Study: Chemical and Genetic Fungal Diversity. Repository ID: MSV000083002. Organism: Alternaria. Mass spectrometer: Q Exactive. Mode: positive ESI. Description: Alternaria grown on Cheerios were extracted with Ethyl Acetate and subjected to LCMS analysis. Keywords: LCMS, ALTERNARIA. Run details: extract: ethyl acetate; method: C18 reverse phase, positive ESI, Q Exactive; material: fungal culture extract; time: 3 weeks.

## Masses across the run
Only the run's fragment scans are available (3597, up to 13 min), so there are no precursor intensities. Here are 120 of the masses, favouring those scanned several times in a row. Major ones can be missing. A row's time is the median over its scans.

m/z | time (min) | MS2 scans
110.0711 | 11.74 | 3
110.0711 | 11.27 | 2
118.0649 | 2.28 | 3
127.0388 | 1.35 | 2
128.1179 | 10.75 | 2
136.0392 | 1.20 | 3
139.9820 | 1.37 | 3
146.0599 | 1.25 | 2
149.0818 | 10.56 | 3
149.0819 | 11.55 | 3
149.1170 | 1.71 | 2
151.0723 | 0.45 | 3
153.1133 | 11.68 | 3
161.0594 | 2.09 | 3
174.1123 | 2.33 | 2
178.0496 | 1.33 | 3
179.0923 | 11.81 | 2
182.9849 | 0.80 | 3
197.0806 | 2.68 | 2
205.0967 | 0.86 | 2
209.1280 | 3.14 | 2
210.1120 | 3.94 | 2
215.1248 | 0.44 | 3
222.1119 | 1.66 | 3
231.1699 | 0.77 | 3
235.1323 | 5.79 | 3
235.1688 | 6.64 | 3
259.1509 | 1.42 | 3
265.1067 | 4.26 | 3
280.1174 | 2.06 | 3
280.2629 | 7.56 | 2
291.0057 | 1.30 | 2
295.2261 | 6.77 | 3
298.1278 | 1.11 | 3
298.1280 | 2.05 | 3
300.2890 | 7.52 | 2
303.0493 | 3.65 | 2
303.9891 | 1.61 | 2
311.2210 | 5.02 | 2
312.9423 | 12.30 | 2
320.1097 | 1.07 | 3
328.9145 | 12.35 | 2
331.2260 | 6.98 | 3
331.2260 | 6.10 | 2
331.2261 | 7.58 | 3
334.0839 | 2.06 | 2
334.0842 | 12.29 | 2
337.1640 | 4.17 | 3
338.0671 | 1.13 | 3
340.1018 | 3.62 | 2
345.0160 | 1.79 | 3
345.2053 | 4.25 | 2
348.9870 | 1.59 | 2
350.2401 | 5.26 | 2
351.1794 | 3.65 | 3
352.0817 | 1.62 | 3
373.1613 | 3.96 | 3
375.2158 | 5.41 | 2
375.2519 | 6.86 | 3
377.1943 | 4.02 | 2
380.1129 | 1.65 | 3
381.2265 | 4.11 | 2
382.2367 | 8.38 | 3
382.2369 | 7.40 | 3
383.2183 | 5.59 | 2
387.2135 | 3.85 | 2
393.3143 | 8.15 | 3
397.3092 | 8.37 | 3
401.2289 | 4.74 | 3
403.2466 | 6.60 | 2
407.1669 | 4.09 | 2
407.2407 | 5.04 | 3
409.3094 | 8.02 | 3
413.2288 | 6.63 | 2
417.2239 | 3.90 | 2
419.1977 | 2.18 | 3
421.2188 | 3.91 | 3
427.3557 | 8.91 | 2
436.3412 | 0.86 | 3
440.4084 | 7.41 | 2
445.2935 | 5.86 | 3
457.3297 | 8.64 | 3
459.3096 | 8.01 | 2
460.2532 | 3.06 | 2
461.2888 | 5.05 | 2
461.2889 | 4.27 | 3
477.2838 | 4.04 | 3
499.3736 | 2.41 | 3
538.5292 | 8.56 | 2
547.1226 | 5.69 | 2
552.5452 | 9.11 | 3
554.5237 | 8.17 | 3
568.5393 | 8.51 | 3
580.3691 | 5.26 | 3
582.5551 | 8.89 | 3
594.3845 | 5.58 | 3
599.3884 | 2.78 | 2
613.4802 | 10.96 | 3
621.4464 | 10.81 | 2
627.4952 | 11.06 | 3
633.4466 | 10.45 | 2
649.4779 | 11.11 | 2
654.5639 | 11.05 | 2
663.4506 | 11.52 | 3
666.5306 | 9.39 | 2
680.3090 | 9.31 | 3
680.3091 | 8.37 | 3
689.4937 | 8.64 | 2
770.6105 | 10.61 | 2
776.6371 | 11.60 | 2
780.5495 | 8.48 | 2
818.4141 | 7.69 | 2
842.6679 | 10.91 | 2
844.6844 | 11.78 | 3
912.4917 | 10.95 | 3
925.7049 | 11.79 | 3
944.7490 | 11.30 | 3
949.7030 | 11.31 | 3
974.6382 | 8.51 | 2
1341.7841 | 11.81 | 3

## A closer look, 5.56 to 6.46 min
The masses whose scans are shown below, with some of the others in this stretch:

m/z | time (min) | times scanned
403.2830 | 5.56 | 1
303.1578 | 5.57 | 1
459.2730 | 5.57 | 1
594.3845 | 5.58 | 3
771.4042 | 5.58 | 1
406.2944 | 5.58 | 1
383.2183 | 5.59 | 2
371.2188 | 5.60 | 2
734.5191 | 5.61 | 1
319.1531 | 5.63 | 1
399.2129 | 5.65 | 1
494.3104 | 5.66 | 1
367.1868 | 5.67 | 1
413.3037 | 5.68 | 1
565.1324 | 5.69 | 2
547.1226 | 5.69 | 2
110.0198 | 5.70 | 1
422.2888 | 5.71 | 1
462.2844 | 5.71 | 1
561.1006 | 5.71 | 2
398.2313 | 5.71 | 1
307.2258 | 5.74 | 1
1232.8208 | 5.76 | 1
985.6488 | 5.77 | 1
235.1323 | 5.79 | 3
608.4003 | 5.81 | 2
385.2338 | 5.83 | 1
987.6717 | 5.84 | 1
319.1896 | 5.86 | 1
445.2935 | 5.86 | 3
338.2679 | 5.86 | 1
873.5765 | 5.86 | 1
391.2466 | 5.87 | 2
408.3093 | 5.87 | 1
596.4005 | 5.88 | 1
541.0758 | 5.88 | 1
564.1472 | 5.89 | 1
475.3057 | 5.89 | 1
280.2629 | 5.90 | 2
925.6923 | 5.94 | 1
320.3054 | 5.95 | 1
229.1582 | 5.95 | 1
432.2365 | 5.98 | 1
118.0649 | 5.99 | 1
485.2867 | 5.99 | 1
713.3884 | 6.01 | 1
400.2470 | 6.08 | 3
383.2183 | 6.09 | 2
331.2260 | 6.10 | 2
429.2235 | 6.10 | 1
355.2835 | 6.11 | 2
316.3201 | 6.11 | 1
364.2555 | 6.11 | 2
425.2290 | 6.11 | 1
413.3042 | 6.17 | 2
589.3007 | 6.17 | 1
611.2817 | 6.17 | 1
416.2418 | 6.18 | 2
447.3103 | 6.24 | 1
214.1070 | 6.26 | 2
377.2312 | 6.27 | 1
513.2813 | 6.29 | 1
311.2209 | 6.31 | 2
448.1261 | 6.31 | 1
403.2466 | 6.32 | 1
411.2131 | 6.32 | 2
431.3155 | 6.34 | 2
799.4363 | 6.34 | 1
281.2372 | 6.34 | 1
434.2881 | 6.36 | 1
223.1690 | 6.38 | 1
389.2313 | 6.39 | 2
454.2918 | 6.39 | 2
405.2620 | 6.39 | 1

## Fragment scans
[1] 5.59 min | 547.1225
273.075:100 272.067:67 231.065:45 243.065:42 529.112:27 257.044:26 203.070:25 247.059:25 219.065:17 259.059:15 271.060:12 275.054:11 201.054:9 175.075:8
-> Ion formula C29H23O11+; adduct and structure open.
Assigned peaks: 175.075 C11H11O2+; 201.054 C12H9O3+; 203.070 C12H11O3+; 219.065 C12H11O4+; 231.065 C13H11O4+; 243.065 C14H11O4+; 247.059 C13H11O5+; 257.044 C14H9O5+; 259.059 C14H11O5+; 271.060 C15H11O5+; 272.067 C15H12O5+•; 273.075 C15H13O5+; 275.054 C14H11O6+; 529.112 C29H21O10+ (H2O lost)

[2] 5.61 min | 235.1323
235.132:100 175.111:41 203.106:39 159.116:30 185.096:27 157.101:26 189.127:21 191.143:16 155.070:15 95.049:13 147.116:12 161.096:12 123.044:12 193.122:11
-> Ion formula C14H19O3+; adduct and structure open. Class: Pyrans.
Assigned peaks: 95.049 C6H7O+ (C8H12O2 lost); 123.044 C7H7O2+ (C7H12O lost); 147.116 C11H15+ (C3H4O3 lost); 155.070 C8H11O3+ (C6H8 lost); 157.101 C12H13+ (C2H6O3 lost); 159.116 C12H15+ (C2H4O3 lost); 161.096 C11H13O+ (C3H6O2 lost); 175.111 C12H15O+ (C2H4O2 lost); 185.096 C13H13O+; 189.127 C13H17O+ (CH2O2 lost); 191.143 C13H19O+ (CO2 lost); 193.122 C12H17O2+ (C2H2O lost); 203.106 C13H15O2+ (CH4O lost); 235.132 precursor

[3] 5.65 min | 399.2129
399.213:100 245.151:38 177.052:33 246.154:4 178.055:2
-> Ion C22H32NaO5+, likely [M+Na]+ of C22H32O5; structure open.
Assigned peaks: 177.052 C8H10NaO3+; 245.151 C14H22NaO2+ (C8H10O3 lost); 399.213 precursor

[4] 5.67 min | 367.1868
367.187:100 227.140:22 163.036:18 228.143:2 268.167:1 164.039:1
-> Ion C21H28NaO4+, likely [M+Na]+ of C21H28O4; structure open.
Assigned peaks: 163.036 C7H8NaO3+; 227.140 C14H20NaO+ (C7H8O3 lost); 367.187 precursor
Structure candidates for C21H28O4 [M+Na]+, most likely first: CC1CC(=O)C2=C(O1)OC1(C)CCC3C(C)(C)C=CC(=O)C3(C)C1C2 0.16; CC1CC2=C(CC3C(C)(CCC4C(C)(C)C=CC(=O)C43C)O2)C(=O)O1 0.09; CC(C=O)=CCCC(C)C1=CCC2(C)OC3=C(CC12)C(=O)CCC3O 0.05; other 0.70

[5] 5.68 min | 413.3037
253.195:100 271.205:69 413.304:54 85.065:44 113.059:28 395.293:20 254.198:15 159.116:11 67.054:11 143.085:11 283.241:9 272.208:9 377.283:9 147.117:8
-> Ion formula C27H41O3+; adduct and structure open. Class: Steroids and steroid derivatives.
Assigned peaks: 67.054 C5H7+; 85.065 C5H9O+; 113.059 C6H9O2+; 143.085 C11H11+; 147.117 C11H15+; 159.116 C12H15+; 253.195 C19H25+ (C8H16O3 lost); 271.205 C19H27O+ (C8H14O2 lost); 283.241 C21H31+ (C6H10O3 lost); 377.283 C27H37O+ (2 H2O lost); 395.293 C27H39O2+ (H2O lost); 413.304 precursor

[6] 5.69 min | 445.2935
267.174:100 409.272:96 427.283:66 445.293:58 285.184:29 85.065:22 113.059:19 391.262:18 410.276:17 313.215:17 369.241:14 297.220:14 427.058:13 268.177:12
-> Ion formula C27H41O5+; adduct and structure open.
Assigned peaks: 85.065 C5H9O+; 113.059 C6H9O2+; 267.174 C19H23O+ (C8H18O4 lost); 285.184 C19H25O2+ (C8H16O3 lost); 297.220 C21H29O+ (C6H12O4 lost); 313.215 C21H29O2+ (C6H12O3 lost); 369.241 C24H33O3+ (C3H8O2 lost); 391.262 C27H35O2+ (3 H2O lost); 409.272 C27H37O3+ (2 H2O lost); 427.283 C27H39O4+ (H2O lost); 445.293 precursor

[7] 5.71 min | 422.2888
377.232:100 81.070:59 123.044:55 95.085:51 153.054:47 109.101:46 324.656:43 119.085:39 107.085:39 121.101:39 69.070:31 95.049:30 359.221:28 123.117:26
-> Ion formula C24H40NO5+; adduct and structure open.
Assigned peaks: 69.070 C5H9+; 81.070 C6H9+; 95.049 C6H7O+; 95.085 C7H11+; 107.085 C8H11+; 109.101 C8H13+; 119.085 C9H11+; 123.044 C7H7O2+; 123.117 C9H15+; 153.054 C8H9O3+; 359.221 C22H31O4+; 377.232 C22H33O5+ (C2H7N lost)

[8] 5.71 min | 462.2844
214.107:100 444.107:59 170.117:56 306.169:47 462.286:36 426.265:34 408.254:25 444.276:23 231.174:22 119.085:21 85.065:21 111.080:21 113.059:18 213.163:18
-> Ion formula C26H40NO6+; adduct and structure open.
Assigned peaks: 85.065 C5H9O+; 111.080 C7H11O+; 113.059 C6H9O2+; 119.085 C9H11+; 170.117 C9H16NO2+; 213.163 C16H21+; 214.107 C10H16NO4+; 231.174 C16H23O+; 306.169 C17H24NO4+ (C9H16O2 lost); 462.286 precursor

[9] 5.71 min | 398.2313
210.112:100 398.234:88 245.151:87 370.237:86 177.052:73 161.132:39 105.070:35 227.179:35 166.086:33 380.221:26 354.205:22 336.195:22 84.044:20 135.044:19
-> Ion C24H32NO4+, likely [M+H]+ of C24H31NO4; structure open.
Assigned peaks: 84.044 C4H6NO+; 105.070 C8H9+; 135.044 C8H7O2+; 161.132 C12H17+; 166.086 C9H12NO2+; 210.112 C11H16NO3+ (C13H16O lost); 227.179 C17H23+ (C7H9NO4 lost); 336.195 C22H26NO2+ (C2H6O2 lost); 354.205 C22H28NO3+ (C2H4O lost); 370.237 C23H32NO3+ (CO lost); 380.221 C24H30NO3+ (H2O lost); 398.234 precursor
Structure candidates for C24H31NO4 [M+H]+, most likely first: Altercrasin E, CC=CC1C=C2C=CC3CC(C)CCC3C2(C)C(=O)C12C(=O)NC(C(C)O)C2=O 0.10; CC=CC=CC1C=CC2CC(C)C=CC2C1(C)C(O)=C1C(=O)NC(C(C)O)C1=O (in silico) 0.10; other 0.80

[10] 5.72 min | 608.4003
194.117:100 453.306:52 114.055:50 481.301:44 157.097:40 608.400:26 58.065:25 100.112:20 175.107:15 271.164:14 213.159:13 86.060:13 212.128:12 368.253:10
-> Ion formula C31H54N5O7+; adduct and structure open. Class: Peptidomimetics.
Assigned peaks: 58.065 C3H8N+; 86.060 C4H8NO+; 100.112 C6H14N+; 114.055 C5H8NO2+; 157.097 C7H13N2O2+; 175.107 C7H15N2O3+; 194.117 C11H16NO2+; 212.128 C11H18NO3+; 213.159 C11H21N2O2+; 271.164 C13H23N2O4+; 368.253 C19H34N3O4+; 453.306 C23H41N4O5+ (C8H13NO2 lost); 481.301 C24H41N4O6+ (C7H13NO lost); 608.400 precursor

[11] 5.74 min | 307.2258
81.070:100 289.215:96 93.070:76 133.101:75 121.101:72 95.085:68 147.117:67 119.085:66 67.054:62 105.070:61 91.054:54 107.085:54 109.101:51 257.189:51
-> Ion formula C19H31O3+; adduct and structure open.
Assigned peaks: 67.054 C5H7+; 81.070 C6H9+; 91.054 C7H7+; 93.070 C7H9+; 95.085 C7H11+; 105.070 C8H9+; 107.085 C8H11+; 109.101 C8H13+ (C11H18O3 lost); 119.085 C9H11+ (C10H20O3 lost); 133.101 C10H13+ (C9H18O3 lost); 147.117 C11H15+ (C8H16O3 lost); 257.189 C18H25O+; 289.215 C19H29O2+ (H2O lost)

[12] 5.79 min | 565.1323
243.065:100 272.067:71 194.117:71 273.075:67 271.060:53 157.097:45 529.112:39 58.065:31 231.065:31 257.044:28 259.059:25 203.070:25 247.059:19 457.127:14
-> Ion C29H25O12+, likely [M+H]+ of C29H24O12; structure open.
Assigned peaks: 203.070 C12H11O3+; 231.065 C13H11O4+; 243.065 C14H11O4+; 247.059 C13H11O5+; 257.044 C14H9O5+; 259.059 C14H11O5+; 271.060 C15H11O5+; 272.067 C15H12O5+•; 273.075 C15H13O5+; 457.127 C27H21O7+ (C2H4O5 lost); 529.112 C29H21O10+ (2 H2O lost)

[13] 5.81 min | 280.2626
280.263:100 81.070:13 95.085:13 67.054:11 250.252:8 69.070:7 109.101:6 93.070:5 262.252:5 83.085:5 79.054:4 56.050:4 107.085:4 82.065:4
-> Ion formula C18H34NO+; adduct and structure open.
Assigned peaks: 56.050 C3H6N+; 67.054 C5H7+; 69.070 C5H9+; 79.054 C6H7+; 81.070 C6H9+ (C12H25NO lost); 82.065 C5H8N+ (C13H26O lost); 83.085 C6H11+ (C12H23NO lost); 93.070 C7H9+ (C11H25NO lost); 95.085 C7H11+ (C11H23NO lost); 107.085 C8H11+ (C10H23NO lost); 109.101 C8H13+ (C10H21NO lost); 250.252 C17H32N+ (CH2O lost); 262.252 C18H32N+ (H2O lost); 280.263 precursor

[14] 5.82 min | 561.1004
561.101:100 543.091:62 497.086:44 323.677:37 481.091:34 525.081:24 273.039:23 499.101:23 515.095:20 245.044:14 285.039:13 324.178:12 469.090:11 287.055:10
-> Ion C29H21O12+, likely [M+H]+ of C29H20O12; structure open.
Assigned peaks: 245.044 C13H9O5+; 273.039 C14H9O6+; 285.039 C15H9O6+; 287.055 C15H11O6+; 469.090 C27H17O8+ (C2H4O4 lost); 481.091 C28H17O8+ (CH4O4 lost); 497.086 C28H17O9+ (CH2O2 + H2O lost); 499.101 C28H19O9+ (CH2O3 lost); 515.095 C28H19O10+ (CH2O2 lost); 525.081 C29H17O10+ (2 H2O lost); 543.091 C29H19O11+ (H2O lost); 561.101 precursor
Structure candidates for C29H20O12 [M+H]+, most likely first: Alternarlactone B, COc1cc(O)c2c(c1)C1=CC(=O)C3(O)Oc4c(O)cc5oc(=O)c6c(O)cc(OC)cc6c5c4C3C1(C)OC2=O 0.13; Verrulactone E, COc1cc(O)c2c(c1)C1=CC(=O)C3(O)c4c(OC)cc(O)c5c(=O)oc6cc(O)c(O)c(c6c45)C3C1(C)OC2=O 0.10; other 0.77

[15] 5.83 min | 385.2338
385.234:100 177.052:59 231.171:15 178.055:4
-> Ion C22H34NaO4+, likely [M+Na]+ of C22H34O4; structure open. Class: Prenol lipids.
Assigned peaks: 177.052 C8H10NaO3+; 231.171 C14H24NaO+ (C8H10O3 lost); 385.234 precursor
Structure candidates for C22H34O4 [M+Na]+, most likely first: Bicycloalternarene 5, COC1CCC(=O)C(CC2C(C(C)=CCC=C(C)C)CCC2(C)O)=C1O 0.07; Tricycloalternarene 11b, COC1CCC2=C(CC3C(C(C)CCCC(C)CO)=CCC3(C)O2)C1=O 0.05; Tricycloalternarene 11a, COC1CCC(=O)C2=C1OC1(C)CC=C(C(C)CCCC(C)CO)C1C2 0.03; other 0.85

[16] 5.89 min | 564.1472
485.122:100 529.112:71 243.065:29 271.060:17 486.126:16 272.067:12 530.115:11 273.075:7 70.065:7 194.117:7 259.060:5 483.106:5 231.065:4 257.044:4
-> Ion C29H26NO11+, likely [M+NH4]+ of C29H22O11; structure open.
Assigned peaks: 194.117 C11H16NO2+; 231.065 C13H11O4+; 243.065 C14H11O4+; 257.044 C14H9O5+; 259.060 C14H11O5+; 271.060 C15H11O5+; 272.067 C15H12O5+•; 273.075 C15H13O5+; 483.106 C28H19O8+; 485.122 C28H21O8+ (CH5NO3 lost); 529.112 C29H21O10+ (H2O + NH3 lost)

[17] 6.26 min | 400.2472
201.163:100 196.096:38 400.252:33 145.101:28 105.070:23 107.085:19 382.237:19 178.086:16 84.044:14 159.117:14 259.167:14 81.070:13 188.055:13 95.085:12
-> Formula C24H33NO4, ion [M+H]+. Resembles Altersetin (CC=CC=CC1C=CC2CC(C)CCC2C1(C)C(O)=C1C(=O)C(C(C)O)N=C1O) but not peak for peak; possibly an isomer. Ambiguous: CC=CC=CC1C=CC2CC(C)CCC2C1(C)C(=O)c1c(O)[nH]c(C(C)O)c1O fits too.
Assigned peaks: 81.070 C6H9+; 84.044 C4H6NO+; 95.085 C7H11+; 105.070 C8H9+; 107.085 C8H11+; 145.101 C11H13+; 159.117 C12H15+; 178.086 C10H12NO2+; 196.096 C10H14NO3+; 201.163 C15H21+ (C9H13NO4 lost); 382.237 C24H32NO3+ (H2O lost); 400.252 precursor

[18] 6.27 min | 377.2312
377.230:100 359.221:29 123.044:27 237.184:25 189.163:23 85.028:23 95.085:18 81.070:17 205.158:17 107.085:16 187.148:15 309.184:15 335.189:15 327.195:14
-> Ion formula C22H33O5+; adduct and structure open.
Assigned peaks: 81.070 C6H9+; 85.028 C4H5O2+; 95.085 C7H11+; 107.085 C8H11+; 123.044 C7H7O2+; 187.148 C14H19+ (C8H14O5 lost); 189.163 C14H21+ (C8H12O5 lost); 205.158 C14H21O+ (C8H12O4 lost); 237.184 C15H25O2+ (C7H8O3 lost); 309.184 C21H25O2+; 327.195 C21H27O3+; 359.221 C22H31O4+ (H2O lost); 377.230 precursor

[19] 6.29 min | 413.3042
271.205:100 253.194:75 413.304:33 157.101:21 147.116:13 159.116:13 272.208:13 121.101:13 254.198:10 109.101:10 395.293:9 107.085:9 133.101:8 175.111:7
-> Ion formula C27H41O3+; adduct and structure open. Class: Steroids and steroid derivatives.
Assigned peaks: 107.085 C8H11+; 109.101 C8H13+; 133.101 C10H13+; 147.116 C11H15+; 157.101 C12H13+; 159.116 C12H15+; 175.111 C12H15O+; 253.194 C19H25+ (C8H16O3 lost); 271.205 C19H27O+ (C8H14O2 lost); 395.293 C27H39O2+ (H2O lost); 413.304 precursor

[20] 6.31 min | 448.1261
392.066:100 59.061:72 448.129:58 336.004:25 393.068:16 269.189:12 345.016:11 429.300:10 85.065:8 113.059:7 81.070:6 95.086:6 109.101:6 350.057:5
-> Likely metal adduct ion.

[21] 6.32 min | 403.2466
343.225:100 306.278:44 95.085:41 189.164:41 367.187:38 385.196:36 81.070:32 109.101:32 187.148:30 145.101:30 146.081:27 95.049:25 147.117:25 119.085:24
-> Ion formula C24H35O5+; adduct and structure open.
Assigned peaks: 81.070 C6H9+; 95.049 C6H7O+; 95.085 C7H11+; 109.101 C8H13+; 119.085 C9H11+; 145.101 C11H13+; 147.117 C11H15+; 187.148 C14H19+; 189.164 C14H21+; 343.225 C22H31O3+ (C2H4O2 lost)

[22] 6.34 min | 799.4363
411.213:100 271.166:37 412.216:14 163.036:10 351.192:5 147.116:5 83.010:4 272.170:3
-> Ion C46H64NaO10+, likely [2M+Na]+ of C23H32O5; structure open. Class: Prenol lipids. This ion alone may not settle the call.
Assigned peaks: 147.116 C11H15+; 163.036 C7H8NaO3+; 271.166 C16H24NaO2+; 351.192 C21H28NaO3+; 411.213 C23H32NaO5+

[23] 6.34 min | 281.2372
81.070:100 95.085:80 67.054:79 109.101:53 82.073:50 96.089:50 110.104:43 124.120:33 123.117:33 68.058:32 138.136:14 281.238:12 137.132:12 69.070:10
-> By mass alone: 81.070 C6H9+, 69.070 C5H9+, 67.054 C5H7+.

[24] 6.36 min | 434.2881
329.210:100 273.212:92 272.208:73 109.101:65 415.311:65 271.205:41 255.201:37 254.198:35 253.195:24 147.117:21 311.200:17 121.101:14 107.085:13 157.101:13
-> Ion C25H40NO5+, likely [M+NH4]+ of C25H36O5; structure open.

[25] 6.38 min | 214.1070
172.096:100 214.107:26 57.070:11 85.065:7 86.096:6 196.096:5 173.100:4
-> Ion formula C10H16NO4+; adduct and structure open.
Assigned peaks: 57.070 C4H9+ (C6H7NO4 lost); 85.065 C5H9O+ (C5H7NO3 lost); 86.096 C5H12N+ (C5H4O4 lost); 172.096 C8H14NO3+ (C2H2O lost); 196.096 C10H14NO3+ (H2O lost); 214.107 precursor

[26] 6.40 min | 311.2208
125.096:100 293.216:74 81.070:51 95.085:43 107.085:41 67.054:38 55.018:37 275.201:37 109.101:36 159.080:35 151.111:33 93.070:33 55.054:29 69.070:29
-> Ion formula C18H31O4+; adduct and structure open.
Assigned peaks: 55.018 C3H3O+; 55.054 C4H7+; 67.054 C5H7+; 69.070 C5H9+; 81.070 C6H9+; 93.070 C7H9+; 95.085 C7H11+; 107.085 C8H11+; 109.101 C8H13+; 125.096 C8H13O+ (C10H18O3 lost); 151.111 C10H15O+ (C8H16O3 lost); 159.080 C11H11O+

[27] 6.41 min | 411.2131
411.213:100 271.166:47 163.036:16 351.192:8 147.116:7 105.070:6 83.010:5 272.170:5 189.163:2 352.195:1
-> Appears at about the same time as scan 22, and together they fit one molecule, C23H32O5, as [2M+Na]+ there and [M+Na]+ here. So this ion is probably C23H32NaO5+.
Assigned peaks: 83.010 C2H4NaO2+; 105.070 C8H9+; 147.116 C11H15+; 163.036 C7H8NaO3+; 271.166 C16H24NaO2+ (C7H8O3 lost); 351.192 C21H28NaO3+ (C2H4O2 lost); 411.213 precursor
Structure candidates for C23H32O5 [M+Na]+, most likely first: Tricycloalternarene b, CC(=O)OCC(C)=CCCC(C)C1=CCC2(C)OC3=C(CC12)C(=O)C(O)CC3 0.11; other 0.89

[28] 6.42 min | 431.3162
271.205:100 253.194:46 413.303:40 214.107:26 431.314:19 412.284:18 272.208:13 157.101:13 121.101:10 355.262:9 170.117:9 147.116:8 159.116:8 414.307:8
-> Ion C27H43O4+, likely [M+H]+ of C27H42O4; structure open. Class: Steroids and steroid derivatives.
Assigned peaks: 147.116 C11H15+; 157.101 C12H13+; 159.116 C12H15+; 253.194 C19H25+ (C8H18O4 lost); 271.205 C19H27O+ (C8H16O3 lost); 355.262 C24H35O2+ (C3H8O2 lost); 413.303 C27H41O3+ (H2O lost); 431.314 precursor

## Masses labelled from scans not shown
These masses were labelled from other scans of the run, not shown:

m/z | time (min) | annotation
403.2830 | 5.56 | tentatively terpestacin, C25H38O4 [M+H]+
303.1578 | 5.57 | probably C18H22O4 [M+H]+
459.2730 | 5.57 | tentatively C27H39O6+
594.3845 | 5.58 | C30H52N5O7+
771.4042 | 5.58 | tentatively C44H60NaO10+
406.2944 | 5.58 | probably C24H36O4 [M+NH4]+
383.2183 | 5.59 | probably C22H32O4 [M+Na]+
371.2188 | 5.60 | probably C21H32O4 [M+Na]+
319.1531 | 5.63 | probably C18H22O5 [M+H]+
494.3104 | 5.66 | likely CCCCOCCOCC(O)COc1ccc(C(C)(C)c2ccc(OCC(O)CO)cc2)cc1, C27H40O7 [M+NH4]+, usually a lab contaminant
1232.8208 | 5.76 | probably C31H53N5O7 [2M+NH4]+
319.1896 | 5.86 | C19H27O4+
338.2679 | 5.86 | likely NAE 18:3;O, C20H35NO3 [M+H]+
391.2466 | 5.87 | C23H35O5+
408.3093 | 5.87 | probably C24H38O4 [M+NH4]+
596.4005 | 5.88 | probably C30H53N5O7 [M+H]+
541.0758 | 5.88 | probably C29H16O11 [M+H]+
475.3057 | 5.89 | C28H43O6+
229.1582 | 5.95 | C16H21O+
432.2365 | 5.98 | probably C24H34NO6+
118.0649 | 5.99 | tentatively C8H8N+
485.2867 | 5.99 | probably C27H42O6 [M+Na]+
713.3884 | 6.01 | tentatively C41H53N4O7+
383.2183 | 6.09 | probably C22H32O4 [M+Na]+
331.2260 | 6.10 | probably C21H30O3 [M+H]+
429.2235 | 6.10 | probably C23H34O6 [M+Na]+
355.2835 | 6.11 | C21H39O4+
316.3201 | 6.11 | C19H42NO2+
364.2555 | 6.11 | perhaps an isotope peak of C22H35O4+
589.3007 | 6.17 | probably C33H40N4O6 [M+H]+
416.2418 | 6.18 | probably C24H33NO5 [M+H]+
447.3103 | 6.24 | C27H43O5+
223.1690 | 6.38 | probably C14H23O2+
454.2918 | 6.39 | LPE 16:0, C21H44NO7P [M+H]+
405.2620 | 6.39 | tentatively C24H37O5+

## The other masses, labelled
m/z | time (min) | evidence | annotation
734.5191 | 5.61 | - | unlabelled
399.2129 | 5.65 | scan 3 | probably C22H32O5 [M+Na]+
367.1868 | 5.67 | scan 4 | probably C21H28O4 [M+Na]+
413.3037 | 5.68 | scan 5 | C27H41O3+
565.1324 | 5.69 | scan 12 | probably C29H24O12 [M+H]+
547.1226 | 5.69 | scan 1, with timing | probably [M+H-H2O]+ of the molecule that gives 565.1324 (C29H24O12)
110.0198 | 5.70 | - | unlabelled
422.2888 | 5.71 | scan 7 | C24H40NO5+
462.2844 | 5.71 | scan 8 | C26H40NO6+
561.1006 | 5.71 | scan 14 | probably C29H20O12 [M+H]+
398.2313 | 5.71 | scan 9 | probably C24H31NO4 [M+H]+
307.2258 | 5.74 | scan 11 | C19H31O3+
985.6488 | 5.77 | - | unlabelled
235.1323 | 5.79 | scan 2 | C14H19O3+
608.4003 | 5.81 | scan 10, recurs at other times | C31H54N5O7+ (perhaps background, or a peak's tail)
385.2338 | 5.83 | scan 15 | probably C22H34O4 [M+Na]+
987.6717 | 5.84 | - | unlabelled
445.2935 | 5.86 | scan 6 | C27H41O5+
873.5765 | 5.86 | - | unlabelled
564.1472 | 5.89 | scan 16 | probably C29H22O11 [M+NH4]+
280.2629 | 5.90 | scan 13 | C18H34NO+
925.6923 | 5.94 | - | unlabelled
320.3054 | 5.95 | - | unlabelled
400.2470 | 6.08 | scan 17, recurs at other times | tentatively Altersetin or an isomer, C24H33NO4 [M+H]+ (perhaps background, or a peak's tail)
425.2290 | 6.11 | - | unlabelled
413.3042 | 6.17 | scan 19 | C27H41O3+
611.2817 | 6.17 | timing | probably [M+Na]+ of the molecule that gives 589.3007 (C33H40N4O6)
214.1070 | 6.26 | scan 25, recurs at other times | C10H16NO4+ (perhaps background, or a peak's tail)
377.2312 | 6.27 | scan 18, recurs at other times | C22H33O5+ (perhaps background, or a peak's tail)
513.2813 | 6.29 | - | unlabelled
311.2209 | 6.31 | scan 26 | C18H31O4+
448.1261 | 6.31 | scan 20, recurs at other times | probably a metal adduct ion (perhaps background, or a peak's tail)
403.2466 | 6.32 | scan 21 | C24H35O5+
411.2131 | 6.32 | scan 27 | probably C23H32O5 [M+Na]+
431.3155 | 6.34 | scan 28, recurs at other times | probably C27H42O4 [M+H]+ (perhaps background, or a peak's tail)
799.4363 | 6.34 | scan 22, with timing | probably [2M+Na]+ of the molecule that gives 411.2131 (C23H32O5)
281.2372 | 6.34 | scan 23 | unlabelled
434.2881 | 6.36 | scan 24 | probably C25H36O5 [M+NH4]+
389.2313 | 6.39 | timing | probably [M+H]+ of the molecule that gives 411.2131 (C23H32O5)

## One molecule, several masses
- At 5.69 min, 2 masses probably come from one molecule, C29H24O12: 565.1324 [M+H]+ and 547.1226 [M+H-H2O]+.
- At 6.17 min, 2 masses probably come from one molecule, C33H40N4O6: 589.3007 [M+H]+ and 611.2817 [M+Na]+.
- At 6.32 min, 3 masses probably come from one molecule, C23H32O5: 411.2131 [M+Na]+, 389.2313 [M+H]+ and 799.4363 [2M+Na]+.